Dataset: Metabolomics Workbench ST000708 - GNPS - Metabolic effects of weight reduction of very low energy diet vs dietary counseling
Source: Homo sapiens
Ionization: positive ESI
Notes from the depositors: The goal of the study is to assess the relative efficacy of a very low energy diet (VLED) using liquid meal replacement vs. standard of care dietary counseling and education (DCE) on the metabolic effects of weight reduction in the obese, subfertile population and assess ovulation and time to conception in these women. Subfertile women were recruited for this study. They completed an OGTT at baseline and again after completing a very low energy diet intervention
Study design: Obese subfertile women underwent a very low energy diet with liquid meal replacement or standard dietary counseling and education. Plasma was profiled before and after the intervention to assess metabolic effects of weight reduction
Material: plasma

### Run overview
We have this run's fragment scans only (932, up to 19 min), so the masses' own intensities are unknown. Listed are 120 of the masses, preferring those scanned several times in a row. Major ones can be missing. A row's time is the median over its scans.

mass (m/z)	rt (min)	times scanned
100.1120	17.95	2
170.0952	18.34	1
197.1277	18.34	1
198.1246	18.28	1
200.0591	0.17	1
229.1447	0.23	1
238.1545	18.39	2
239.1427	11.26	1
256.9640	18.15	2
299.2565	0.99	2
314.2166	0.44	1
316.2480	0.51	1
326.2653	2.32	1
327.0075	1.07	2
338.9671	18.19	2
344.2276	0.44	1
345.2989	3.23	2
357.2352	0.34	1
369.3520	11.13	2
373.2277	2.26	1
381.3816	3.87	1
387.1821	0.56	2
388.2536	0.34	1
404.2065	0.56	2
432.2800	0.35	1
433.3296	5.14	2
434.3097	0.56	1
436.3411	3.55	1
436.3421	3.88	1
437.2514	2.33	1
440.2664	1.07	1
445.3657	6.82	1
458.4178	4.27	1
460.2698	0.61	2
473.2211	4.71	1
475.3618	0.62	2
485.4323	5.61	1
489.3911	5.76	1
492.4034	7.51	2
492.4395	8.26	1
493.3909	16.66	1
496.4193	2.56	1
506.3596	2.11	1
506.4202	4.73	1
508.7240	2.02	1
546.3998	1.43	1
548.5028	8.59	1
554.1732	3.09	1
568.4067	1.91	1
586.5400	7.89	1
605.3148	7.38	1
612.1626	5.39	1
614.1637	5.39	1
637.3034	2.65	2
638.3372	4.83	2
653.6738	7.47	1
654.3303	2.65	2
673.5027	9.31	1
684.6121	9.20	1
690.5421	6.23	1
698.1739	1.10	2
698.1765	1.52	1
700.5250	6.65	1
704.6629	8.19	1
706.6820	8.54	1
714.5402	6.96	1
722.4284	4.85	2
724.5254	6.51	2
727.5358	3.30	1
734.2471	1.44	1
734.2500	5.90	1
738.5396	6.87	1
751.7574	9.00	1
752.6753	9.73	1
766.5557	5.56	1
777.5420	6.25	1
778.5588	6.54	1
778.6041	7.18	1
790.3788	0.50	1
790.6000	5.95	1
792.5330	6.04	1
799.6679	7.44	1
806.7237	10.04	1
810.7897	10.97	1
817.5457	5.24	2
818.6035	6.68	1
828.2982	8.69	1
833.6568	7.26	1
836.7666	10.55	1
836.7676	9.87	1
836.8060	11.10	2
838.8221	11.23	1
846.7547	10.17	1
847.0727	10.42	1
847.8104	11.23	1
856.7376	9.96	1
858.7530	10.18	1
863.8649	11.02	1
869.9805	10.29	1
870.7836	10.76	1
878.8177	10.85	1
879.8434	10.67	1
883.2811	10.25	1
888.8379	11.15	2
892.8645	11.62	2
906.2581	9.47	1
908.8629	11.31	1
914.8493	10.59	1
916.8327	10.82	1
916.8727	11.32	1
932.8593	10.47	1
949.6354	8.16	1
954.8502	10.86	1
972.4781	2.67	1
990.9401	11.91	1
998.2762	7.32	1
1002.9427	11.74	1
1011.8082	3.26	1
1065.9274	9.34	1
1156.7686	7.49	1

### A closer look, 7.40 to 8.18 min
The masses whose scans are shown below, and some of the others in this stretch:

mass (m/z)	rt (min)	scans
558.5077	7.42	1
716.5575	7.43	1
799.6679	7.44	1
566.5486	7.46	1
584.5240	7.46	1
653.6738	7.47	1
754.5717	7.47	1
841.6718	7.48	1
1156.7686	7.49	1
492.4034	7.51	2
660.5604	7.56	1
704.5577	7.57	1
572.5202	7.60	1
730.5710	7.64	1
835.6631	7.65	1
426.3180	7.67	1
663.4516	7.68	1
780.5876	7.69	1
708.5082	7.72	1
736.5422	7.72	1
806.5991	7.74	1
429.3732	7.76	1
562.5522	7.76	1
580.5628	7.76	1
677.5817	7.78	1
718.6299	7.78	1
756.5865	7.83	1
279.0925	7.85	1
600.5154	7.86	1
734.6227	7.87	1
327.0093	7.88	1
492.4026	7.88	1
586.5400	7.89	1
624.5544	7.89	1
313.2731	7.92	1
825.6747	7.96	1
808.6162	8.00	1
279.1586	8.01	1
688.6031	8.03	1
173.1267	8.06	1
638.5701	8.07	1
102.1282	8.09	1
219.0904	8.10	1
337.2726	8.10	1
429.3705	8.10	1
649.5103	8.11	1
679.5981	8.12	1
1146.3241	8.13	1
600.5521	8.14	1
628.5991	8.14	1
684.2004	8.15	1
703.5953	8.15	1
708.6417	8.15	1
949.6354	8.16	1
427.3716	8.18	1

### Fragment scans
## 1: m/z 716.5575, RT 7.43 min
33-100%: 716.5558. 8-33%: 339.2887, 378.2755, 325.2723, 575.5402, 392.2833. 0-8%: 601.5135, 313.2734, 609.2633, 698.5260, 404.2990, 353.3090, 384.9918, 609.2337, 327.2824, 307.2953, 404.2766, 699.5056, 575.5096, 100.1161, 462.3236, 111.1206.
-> C40H79NO7P+; most likely C40H78NO7P as [M+H]+. No structure assigned. Confidence 0.99. Class: Glycerophospholipids.
Annotated peaks:
- 716.5558: C40H79NO7P+ precursor
- 698.5260: C40H75O7P+•
- 575.5402: C38H71O3+ loss of C2H8NO4P
- 378.2755: C19H41NO4P+
- 353.3090: C25H39N+•
- 339.2887: C21H39O3+
- 325.2723: C20H37O3+
- 313.2734: C19H37O3+

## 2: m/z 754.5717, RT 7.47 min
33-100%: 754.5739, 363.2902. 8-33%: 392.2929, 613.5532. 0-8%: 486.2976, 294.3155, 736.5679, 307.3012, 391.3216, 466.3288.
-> Ion formula C43H81NO7P+; adduct and structure open. Confidence 1.00. Class: Glycerophospholipids.
Annotated peaks:
- 754.5739: C43H81NO7P+ precursor
- 613.5532: C41H73O3+ loss of C2H8NO4P
- 486.2976: C25H45NO6P+
- 363.2902: C23H39O3+
- 294.3155: C20H40N+

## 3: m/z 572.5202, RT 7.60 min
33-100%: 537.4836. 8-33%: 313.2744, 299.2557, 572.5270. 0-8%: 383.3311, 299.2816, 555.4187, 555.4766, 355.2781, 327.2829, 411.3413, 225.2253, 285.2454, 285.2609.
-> Best ion formula, uncertain: C34H70NO5+.
Annotated peaks:
- 572.5270: C34H70NO5+ precursor
- 537.4836: C34H65O4+ loss of H2O + NH3
- 313.2744: C19H37O3+

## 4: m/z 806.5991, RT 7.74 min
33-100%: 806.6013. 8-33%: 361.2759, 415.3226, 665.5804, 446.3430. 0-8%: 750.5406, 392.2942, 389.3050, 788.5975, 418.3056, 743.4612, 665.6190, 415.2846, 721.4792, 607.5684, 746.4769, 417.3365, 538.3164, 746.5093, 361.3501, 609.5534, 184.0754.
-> Ion formula C47H85NO7P+; adduct and structure open. Confidence 0.98. Class: Glycerophospholipids.
Annotated peaks:
- 806.6013: C47H85NO7P+ precursor
- 788.5975: C47H83NO6P+ loss of H2O
- 750.5406: C43H77NO7P+ loss of C4H8
- 665.6190: C46H81O2+ loss of CH4NO5P
- 418.3056: C22H45NO4P+
- 417.3365: C27H45O3+
- 415.2846: C26H39O4+
- 389.3050: C25H41O3+
- 184.0754: C12H10NO+

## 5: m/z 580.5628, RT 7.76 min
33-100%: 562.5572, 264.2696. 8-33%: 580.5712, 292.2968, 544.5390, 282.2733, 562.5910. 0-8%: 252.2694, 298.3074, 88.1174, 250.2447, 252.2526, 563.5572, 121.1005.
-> Tentative formulas, best first: C37H74NO3+ 0.46.

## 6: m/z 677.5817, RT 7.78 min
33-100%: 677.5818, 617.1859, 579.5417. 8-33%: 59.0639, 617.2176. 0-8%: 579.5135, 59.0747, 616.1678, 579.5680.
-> Best ion formula, uncertain: C41H77N2O5+. Another ion of the same compound would help confirm this.

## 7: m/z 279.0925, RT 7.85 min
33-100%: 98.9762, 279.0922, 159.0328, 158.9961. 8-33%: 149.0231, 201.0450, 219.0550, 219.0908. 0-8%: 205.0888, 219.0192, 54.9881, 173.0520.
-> Ion formula C18H16OP+; adduct and structure open. Some main peaks are unassigned, so the spectrum may be mixed.

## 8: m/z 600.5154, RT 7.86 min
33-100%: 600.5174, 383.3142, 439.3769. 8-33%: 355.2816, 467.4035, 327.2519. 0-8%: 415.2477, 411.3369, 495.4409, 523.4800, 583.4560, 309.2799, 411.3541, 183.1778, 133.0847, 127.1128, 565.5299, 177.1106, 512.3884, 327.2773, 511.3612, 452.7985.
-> Best ion formula, uncertain: C35H70NO6+.
Annotated peaks:
- 600.5174: C35H70NO6+ precursor
- 495.4409: C31H59O4+ loss of C4H11NO2
- 439.3769: C27H51O4+ loss of C8H19NO2
- 383.3142: C23H43O4+
- 355.2816: C21H39O4+
- 327.2519: C19H35O4+
- 309.2799: C20H37O2+

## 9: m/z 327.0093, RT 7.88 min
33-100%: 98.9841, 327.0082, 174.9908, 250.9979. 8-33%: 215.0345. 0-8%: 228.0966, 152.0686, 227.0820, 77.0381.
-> Best ion formula, uncertain: C9H19Cl3O4P+. This scan alone may not settle the call.

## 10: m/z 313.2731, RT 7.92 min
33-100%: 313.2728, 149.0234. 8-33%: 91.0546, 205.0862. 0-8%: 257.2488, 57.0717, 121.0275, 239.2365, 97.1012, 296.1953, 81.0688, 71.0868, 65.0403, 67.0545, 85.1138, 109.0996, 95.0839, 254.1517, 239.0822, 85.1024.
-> Ion formula C19H37O3+; adduct and structure open. Possibly formed in the source.

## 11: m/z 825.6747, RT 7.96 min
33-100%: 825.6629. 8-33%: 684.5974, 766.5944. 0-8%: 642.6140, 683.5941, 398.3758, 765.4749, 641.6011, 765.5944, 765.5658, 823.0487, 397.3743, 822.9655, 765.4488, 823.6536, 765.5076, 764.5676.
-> A weak lead: SM 41:1;O2, C46H93N2O6P, [M+Na]+. The selected precursor is its M+2 isotope peak. Confidence 0.50.

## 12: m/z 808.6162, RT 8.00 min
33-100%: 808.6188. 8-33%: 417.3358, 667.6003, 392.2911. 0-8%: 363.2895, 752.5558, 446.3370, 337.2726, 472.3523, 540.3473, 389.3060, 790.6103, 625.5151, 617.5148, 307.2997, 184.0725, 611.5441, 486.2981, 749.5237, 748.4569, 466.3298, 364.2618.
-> C47H87NO7P+; most likely C47H86NO7P as [M+H]+. No structure assigned. Confidence 0.96. Class: Glycerophospholipids.
Annotated peaks:
- 808.6188: C47H87NO7P+ precursor
- 790.6103: C47H85NO6P+ loss of H2O
- 752.5558: C43H79NO7P+ loss of C4H8
- 667.6003: C45H79O3+ loss of C2H8NO4P
- 540.3473: C29H51NO6P+
- 472.3523: C26H51NO4P+
- 446.3370: C24H49NO4P+
- 417.3358: C27H45O3+
- 392.2911: C20H43NO4P+
- 389.3060: C25H41O3+
- 363.2895: C23H39O3+
- 337.2726: C21H37O3+

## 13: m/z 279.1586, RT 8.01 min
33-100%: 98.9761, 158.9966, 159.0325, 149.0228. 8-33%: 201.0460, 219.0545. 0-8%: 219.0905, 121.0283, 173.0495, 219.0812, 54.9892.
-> Reads as calcium adduct ion (CaC10H27N2O4+). Confidence 0.73.

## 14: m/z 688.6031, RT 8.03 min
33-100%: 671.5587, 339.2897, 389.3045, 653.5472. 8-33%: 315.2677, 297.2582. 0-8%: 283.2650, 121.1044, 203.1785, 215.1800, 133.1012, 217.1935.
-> Best ion formula, uncertain: C47H78NO2+. This spectrum alone may not be enough to confirm it.

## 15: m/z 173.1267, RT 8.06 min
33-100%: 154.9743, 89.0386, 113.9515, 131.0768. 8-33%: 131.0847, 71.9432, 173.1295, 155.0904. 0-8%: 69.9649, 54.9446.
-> Not annotated.

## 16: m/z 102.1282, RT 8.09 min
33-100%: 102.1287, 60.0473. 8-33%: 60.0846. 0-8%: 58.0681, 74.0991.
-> Best ion formula, uncertain: C6H16N+.

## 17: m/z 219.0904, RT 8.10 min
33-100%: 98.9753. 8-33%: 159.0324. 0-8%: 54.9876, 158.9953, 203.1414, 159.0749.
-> Likely metal adduct ion. Confidence 0.71.

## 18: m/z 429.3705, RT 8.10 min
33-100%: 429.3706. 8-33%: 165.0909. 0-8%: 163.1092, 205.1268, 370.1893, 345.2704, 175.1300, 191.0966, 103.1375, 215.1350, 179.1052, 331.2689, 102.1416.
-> Best ion formula, uncertain: C29H49O2+. This scan alone may not settle the call.

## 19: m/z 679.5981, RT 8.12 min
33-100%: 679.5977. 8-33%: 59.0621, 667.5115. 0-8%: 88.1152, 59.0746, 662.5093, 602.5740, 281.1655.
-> Ion formula C41H79N2O5+; adduct and structure open. Another ion of the same compound would help confirm this.

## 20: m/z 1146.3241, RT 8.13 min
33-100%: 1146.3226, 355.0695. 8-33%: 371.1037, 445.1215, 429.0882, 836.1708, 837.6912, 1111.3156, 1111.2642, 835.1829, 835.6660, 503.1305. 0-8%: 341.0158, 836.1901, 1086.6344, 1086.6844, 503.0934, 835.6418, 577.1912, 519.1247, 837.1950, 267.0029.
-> Likely siloxane background ion. This scan alone may not settle the call. Confidence 0.93.

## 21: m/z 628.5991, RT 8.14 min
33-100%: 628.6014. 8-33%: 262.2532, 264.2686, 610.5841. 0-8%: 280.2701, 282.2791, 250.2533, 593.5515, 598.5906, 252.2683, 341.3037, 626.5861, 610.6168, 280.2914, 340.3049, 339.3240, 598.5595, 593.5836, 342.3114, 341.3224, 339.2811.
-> Ion formula C42H78NO2+; adduct and structure open. Confidence 0.99.
Annotated peaks:
- 628.6014: C42H78NO2+ precursor
- 598.5906: C41H76NO+ loss of CH2O
- 282.2791: C18H36NO+
- 264.2686: C18H34N+
- 262.2532: C18H32N+
- 252.2683: C17H34N+
- 250.2533: C17H32N+

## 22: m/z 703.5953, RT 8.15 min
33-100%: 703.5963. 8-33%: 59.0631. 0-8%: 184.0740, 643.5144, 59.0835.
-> Best ion formula, uncertain: C43H79N2O5+. Another ion of the same compound would help confirm this.

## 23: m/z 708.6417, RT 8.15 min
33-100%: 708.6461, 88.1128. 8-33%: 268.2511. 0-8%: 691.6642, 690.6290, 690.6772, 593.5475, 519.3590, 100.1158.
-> Precursor loses H2O to 690.6290. By mass alone: 88.1128 C5H14N+.

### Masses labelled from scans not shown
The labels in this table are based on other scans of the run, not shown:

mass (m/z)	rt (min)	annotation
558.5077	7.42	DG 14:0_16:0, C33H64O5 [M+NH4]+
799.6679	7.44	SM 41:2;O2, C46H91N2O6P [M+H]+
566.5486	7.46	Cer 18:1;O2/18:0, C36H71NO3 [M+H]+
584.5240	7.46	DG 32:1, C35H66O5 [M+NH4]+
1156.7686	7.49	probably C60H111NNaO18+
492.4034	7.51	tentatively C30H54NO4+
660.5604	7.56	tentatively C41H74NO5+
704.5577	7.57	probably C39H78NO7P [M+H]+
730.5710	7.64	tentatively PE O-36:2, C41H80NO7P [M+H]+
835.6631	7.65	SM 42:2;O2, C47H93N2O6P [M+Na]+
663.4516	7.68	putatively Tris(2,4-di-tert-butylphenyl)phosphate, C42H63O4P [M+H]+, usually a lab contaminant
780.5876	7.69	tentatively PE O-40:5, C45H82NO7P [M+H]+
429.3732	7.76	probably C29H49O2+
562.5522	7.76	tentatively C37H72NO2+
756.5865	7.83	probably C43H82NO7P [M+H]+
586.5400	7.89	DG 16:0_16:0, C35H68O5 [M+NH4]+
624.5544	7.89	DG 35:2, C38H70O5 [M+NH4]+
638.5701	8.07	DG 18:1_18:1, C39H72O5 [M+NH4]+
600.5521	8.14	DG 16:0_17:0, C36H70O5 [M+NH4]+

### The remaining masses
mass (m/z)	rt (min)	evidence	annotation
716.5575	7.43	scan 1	probably C40H78NO7P [M+H]+
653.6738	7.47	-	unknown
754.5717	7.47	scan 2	C43H81NO7P+
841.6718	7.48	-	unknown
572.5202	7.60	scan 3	tentatively C34H70NO5+
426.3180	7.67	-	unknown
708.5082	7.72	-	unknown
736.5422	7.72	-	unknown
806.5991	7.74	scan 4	C47H85NO7P+
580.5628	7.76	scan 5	unknown
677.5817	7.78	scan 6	tentatively C41H77N2O5+
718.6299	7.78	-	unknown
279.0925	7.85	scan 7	probably C18H16OP+ (the spectrum may be mixed)
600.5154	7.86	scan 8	tentatively C35H70NO6+
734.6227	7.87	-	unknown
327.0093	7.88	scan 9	tentatively C9H19Cl3O4P+
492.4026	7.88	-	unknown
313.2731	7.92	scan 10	probably C19H37O3+
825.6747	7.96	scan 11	perhaps an isotope peak of C46H93N2NaO6P+
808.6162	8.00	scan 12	probably C47H86NO7P [M+H]+
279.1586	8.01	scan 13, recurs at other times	probably a calcium adduct ion (perhaps background, or a peak's tail)
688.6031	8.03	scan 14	tentatively C47H78NO2+
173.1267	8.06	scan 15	unknown
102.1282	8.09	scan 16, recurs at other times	tentatively C6H16N+ (perhaps background, or a peak's tail)
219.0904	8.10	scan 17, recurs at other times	probably a metal adduct ion (perhaps background, or a peak's tail)
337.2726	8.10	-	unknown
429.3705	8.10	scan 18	tentatively C29H49O2+
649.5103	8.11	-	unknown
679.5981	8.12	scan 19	probably C41H79N2O5+
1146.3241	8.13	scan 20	probably a siloxane background ion
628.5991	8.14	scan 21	C42H78NO2+
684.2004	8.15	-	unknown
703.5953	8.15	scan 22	tentatively C43H79N2O5+
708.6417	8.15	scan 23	unknown
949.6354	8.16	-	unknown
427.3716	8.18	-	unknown